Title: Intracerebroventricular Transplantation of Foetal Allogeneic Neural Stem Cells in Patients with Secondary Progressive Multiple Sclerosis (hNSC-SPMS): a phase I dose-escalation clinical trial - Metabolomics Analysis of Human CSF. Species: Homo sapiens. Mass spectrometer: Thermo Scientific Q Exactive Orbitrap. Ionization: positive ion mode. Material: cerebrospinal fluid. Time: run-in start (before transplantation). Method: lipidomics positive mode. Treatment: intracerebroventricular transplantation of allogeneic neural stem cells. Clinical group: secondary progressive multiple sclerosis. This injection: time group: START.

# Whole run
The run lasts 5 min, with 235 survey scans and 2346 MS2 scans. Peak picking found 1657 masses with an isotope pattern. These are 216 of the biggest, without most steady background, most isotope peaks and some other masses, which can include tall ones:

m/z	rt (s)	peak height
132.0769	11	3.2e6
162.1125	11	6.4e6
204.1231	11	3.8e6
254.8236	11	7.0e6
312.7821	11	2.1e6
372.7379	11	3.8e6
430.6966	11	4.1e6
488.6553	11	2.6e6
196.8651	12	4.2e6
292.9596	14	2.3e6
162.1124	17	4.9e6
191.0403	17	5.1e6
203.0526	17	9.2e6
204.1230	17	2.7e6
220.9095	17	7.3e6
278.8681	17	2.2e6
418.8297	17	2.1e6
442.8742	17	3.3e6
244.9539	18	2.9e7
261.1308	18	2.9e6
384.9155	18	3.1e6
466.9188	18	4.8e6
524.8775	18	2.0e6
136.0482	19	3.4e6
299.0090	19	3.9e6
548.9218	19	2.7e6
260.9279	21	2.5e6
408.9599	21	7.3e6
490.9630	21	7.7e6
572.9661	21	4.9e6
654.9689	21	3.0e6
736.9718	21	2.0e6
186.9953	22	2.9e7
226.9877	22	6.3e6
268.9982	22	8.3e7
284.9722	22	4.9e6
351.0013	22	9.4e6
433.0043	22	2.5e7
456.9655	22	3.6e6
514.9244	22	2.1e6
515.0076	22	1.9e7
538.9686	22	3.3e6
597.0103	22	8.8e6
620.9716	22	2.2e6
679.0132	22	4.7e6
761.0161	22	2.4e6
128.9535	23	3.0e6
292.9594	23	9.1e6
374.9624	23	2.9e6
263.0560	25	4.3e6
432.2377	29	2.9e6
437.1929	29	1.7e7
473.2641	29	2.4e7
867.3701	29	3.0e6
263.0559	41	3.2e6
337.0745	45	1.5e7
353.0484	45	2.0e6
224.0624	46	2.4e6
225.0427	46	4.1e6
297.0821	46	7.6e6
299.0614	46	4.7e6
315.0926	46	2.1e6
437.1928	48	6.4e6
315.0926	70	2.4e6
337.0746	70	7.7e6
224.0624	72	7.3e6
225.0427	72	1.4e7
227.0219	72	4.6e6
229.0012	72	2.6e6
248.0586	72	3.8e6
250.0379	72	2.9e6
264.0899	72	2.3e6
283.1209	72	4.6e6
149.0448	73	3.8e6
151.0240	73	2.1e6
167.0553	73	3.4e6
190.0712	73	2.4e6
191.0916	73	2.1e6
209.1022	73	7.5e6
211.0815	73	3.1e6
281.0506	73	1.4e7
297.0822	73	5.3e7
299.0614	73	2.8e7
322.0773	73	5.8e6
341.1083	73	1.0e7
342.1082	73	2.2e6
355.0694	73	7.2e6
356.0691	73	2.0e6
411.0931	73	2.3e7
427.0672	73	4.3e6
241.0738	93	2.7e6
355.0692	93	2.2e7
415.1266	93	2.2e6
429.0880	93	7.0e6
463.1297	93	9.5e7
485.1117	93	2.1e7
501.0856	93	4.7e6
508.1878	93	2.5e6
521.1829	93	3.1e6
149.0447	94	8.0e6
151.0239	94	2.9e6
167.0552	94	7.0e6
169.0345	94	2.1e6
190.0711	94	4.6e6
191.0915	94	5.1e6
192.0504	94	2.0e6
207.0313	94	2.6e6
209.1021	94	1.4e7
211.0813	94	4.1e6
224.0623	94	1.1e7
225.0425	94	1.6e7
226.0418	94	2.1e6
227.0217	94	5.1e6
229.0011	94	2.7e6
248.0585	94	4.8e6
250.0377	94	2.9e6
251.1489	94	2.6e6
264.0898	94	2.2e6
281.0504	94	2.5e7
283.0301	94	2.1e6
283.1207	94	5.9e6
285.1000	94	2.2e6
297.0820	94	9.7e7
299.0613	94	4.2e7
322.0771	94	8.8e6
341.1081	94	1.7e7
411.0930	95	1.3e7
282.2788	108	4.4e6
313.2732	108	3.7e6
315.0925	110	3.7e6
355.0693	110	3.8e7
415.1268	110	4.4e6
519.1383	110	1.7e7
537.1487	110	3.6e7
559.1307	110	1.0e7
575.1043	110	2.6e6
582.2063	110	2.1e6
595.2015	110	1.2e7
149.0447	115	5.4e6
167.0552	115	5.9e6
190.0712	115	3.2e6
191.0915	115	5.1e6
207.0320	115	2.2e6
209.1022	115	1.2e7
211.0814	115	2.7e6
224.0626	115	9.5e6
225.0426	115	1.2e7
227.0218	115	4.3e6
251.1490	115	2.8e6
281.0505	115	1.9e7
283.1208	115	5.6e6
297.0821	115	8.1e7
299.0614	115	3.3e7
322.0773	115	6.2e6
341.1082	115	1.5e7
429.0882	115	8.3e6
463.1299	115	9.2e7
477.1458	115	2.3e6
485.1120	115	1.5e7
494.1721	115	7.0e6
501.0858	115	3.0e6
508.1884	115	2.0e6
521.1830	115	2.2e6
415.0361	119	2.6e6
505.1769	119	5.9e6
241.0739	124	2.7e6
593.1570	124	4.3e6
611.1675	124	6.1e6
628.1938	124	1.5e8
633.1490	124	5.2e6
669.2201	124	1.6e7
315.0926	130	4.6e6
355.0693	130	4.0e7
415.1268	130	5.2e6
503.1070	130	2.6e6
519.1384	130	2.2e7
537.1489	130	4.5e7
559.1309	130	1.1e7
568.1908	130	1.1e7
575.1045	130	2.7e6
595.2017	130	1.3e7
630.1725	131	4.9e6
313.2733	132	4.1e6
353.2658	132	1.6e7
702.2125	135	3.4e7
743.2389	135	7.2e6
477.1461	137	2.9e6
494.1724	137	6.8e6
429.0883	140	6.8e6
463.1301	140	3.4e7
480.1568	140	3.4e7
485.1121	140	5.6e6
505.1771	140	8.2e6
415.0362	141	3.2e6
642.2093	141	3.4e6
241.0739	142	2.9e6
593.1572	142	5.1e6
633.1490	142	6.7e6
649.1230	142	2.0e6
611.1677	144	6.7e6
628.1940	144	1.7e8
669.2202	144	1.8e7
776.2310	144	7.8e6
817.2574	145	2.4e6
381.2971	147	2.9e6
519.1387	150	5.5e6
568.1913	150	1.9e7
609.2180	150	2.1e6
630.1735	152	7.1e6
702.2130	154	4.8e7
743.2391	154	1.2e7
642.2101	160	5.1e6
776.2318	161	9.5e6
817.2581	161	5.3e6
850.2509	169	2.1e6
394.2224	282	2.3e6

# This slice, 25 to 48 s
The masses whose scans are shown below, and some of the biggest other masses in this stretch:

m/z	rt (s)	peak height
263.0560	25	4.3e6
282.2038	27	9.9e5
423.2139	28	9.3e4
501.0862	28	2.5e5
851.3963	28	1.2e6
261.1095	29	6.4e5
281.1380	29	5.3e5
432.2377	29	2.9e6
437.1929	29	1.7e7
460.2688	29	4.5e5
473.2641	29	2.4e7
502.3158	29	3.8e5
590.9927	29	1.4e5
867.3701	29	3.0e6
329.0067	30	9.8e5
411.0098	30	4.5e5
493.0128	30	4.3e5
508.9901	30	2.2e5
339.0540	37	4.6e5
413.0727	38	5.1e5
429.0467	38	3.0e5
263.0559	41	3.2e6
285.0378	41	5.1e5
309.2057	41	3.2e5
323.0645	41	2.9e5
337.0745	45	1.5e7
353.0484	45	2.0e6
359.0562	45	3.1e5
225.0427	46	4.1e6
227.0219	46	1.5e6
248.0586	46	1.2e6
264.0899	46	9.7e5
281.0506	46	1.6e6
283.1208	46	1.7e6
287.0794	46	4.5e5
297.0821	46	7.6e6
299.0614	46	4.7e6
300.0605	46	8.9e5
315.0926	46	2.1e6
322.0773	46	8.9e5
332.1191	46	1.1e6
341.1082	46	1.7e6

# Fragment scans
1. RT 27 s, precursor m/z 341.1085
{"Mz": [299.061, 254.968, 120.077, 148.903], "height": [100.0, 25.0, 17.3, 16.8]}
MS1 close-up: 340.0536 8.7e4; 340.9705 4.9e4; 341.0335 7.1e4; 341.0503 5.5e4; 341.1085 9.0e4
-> Ion formula probably C12H21O11+. This scan alone may not settle the call. The spectrum may be mixed.
Fragment ions: 299.061 C9H15O11+ (loss of C3H6)

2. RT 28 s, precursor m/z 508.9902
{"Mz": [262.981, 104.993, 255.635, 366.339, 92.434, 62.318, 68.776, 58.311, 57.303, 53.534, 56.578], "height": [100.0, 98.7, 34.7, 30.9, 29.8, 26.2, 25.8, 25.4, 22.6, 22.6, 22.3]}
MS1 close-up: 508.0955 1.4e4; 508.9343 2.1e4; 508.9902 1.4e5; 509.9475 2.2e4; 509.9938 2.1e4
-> Likely inorganic or metal-containing ion. This scan alone may not settle the call.

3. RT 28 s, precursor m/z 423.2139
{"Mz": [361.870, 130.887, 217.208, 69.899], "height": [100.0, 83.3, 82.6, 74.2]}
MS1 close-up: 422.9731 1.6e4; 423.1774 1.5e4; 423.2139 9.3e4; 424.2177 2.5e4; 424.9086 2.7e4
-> Ion formula probably C24H32NaO5+. This ion alone may not settle the call. Some main peaks are unassigned, so the spectrum may be mixed.

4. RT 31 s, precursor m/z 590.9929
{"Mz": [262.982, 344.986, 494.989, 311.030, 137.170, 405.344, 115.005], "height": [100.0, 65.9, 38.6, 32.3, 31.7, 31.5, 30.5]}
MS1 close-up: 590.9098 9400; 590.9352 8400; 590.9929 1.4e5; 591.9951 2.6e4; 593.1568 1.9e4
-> Likely inorganic or metal-containing ion. This scan alone may not settle the call.

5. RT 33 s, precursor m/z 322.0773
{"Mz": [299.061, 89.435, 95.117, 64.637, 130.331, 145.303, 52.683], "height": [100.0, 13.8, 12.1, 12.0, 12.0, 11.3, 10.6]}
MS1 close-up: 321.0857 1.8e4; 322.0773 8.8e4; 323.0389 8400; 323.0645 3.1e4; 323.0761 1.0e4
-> Likely siloxane background ion. This scan alone may not settle the call.

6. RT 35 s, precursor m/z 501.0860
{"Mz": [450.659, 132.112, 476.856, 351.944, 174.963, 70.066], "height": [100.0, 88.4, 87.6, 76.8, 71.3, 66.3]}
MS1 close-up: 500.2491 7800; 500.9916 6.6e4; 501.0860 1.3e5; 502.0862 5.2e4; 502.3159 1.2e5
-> Ion formula probably C23H21F3KN2O3S+. This ion alone may not settle the call. Some main peaks are unassigned, so the spectrum may be mixed.

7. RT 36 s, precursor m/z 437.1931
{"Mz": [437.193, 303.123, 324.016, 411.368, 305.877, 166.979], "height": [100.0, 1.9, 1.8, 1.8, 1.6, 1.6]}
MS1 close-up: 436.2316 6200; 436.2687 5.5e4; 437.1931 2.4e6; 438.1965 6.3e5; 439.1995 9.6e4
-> Ion formula C24H30NaO6+; adduct and structure open. This scan alone may not settle the call.

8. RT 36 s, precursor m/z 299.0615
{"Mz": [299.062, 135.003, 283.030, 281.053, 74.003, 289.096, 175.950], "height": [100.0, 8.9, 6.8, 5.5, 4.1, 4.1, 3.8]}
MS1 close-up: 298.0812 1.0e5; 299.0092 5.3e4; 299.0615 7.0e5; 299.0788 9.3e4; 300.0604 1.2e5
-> Ion formula probably C12H16N2O3PS+.
Fragment ions: 283.030 C11H12N2O3PS+ (loss of CH4) | 299.062 C12H16N2O3PS+ (precursor)
Possible structures for C12H15N2O3PS [M+H]+ (probability): CCCc1sc(N)nc1-c1cccc(P(=O)(O)O)c1: 0.12 | other: 0.88

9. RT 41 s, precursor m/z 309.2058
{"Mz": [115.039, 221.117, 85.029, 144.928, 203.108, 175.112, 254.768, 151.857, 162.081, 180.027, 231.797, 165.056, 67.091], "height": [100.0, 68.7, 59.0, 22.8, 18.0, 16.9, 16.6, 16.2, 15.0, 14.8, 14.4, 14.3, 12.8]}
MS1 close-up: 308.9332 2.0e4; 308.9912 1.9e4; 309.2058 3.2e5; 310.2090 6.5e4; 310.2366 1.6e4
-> Ion formula probably C18H29O4+.
Fragment ions: 85.029 C4H5O2+ | 115.039 C5H7O3+ | 165.056 C9H9O3+ | 175.112 C12H15O+ | 221.117 C13H17O3+ (loss of C5H12O)

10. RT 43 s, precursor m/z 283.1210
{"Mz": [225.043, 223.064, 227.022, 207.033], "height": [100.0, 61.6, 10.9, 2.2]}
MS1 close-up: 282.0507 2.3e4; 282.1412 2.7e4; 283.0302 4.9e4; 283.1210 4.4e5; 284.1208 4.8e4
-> Likely siloxane background ion.

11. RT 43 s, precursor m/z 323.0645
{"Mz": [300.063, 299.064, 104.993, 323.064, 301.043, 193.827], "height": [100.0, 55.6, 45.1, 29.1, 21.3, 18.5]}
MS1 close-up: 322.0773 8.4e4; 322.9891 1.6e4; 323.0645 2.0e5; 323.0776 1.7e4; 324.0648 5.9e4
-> Likely siloxane background ion. This scan alone may not settle the call.

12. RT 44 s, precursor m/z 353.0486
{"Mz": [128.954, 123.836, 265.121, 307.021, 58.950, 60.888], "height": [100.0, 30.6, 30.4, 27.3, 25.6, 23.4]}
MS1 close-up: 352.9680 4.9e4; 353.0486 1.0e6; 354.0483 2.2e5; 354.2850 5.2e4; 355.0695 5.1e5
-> Likely inorganic or metal-containing ion.

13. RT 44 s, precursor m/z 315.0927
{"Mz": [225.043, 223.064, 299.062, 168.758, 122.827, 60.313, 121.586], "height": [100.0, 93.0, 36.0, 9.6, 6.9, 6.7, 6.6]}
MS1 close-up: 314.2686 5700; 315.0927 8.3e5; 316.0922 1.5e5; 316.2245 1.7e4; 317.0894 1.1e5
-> Likely siloxane background ion.

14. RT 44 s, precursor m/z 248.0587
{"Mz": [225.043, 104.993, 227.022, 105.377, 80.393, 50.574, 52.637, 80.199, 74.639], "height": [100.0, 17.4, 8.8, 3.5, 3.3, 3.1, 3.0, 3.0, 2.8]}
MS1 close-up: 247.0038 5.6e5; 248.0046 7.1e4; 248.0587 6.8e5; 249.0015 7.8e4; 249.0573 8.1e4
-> Likely siloxane background ion.

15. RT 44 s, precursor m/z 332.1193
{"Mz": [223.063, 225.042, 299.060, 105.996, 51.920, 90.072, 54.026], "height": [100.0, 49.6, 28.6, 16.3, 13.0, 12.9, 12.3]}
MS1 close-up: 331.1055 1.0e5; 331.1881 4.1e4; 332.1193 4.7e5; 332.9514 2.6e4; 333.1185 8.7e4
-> Likely siloxane background ion.

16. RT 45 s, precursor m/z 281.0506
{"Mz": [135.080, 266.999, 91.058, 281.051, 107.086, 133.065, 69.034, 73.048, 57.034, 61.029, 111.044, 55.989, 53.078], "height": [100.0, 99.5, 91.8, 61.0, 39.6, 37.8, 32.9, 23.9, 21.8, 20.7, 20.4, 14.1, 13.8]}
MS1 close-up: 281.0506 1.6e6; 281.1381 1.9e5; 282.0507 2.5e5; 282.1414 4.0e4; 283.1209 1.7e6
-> Likely siloxane background ion. This scan alone may not settle the call.

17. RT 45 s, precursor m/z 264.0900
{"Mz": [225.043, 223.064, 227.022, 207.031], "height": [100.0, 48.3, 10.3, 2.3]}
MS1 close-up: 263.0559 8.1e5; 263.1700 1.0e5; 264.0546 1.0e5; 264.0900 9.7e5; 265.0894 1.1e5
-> Likely siloxane background ion.

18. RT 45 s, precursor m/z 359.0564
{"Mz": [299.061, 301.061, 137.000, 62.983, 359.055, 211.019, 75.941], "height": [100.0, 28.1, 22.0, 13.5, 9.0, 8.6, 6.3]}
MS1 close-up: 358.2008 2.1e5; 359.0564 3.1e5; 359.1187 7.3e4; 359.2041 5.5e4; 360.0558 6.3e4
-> Likely siloxane background ion.

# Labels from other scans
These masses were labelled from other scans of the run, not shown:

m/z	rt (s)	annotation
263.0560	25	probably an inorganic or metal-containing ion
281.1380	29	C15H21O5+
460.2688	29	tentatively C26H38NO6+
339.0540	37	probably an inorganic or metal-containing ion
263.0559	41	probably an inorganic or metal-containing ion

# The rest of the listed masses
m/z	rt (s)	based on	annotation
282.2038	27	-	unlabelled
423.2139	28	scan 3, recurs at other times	tentatively C24H32NaO5+ (the spectrum may be mixed) (perhaps background, or a peak's tail)
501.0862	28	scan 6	tentatively C23H21F3KN2O3S+ (the spectrum may be mixed)
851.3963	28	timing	probably [2M+Na]+ of the molecule that gives 437.1929 (C24H30O6)
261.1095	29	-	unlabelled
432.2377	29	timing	probably [M+NH4]+ of the molecule that gives 437.1929 (C24H30O6)
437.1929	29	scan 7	probably C24H30NaO6+, which with 432.2377, 851.3963 and 867.3701 fits [M+Na]+ of C24H30O6
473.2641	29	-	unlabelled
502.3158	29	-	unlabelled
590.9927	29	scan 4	probably an inorganic or metal-containing ion
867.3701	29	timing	probably [2M+K]+ of the molecule that gives 437.1929 (C24H30O6)
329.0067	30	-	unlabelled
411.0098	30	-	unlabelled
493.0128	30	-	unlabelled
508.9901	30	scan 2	probably an inorganic or metal-containing ion
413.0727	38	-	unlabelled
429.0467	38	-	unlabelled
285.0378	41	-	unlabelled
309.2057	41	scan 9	tentatively C18H29O4+
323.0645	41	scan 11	probably a siloxane background ion
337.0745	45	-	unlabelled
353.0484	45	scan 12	probably an inorganic or metal-containing ion
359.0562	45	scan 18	probably a siloxane background ion
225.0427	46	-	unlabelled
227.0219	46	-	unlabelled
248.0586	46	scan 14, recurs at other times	probably a siloxane background ion (perhaps background, or a peak's tail)
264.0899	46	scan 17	probably a siloxane background ion
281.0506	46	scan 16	probably a siloxane background ion
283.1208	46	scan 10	probably a siloxane background ion
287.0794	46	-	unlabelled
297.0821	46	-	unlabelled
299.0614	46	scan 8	tentatively C12H16N2O3PS+
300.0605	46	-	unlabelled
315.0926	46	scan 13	probably a siloxane background ion
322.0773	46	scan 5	probably a siloxane background ion
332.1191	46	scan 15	probably a siloxane background ion
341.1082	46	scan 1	tentatively C12H21O11+ (the spectrum may be mixed)

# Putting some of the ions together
- At 29 s, 4 masses probably come from one molecule, C24H30O6: 437.1929 [M+Na]+, 432.2377 [M+NH4]+, 851.3963 [2M+Na]+ and 867.3701 [2M+K]+.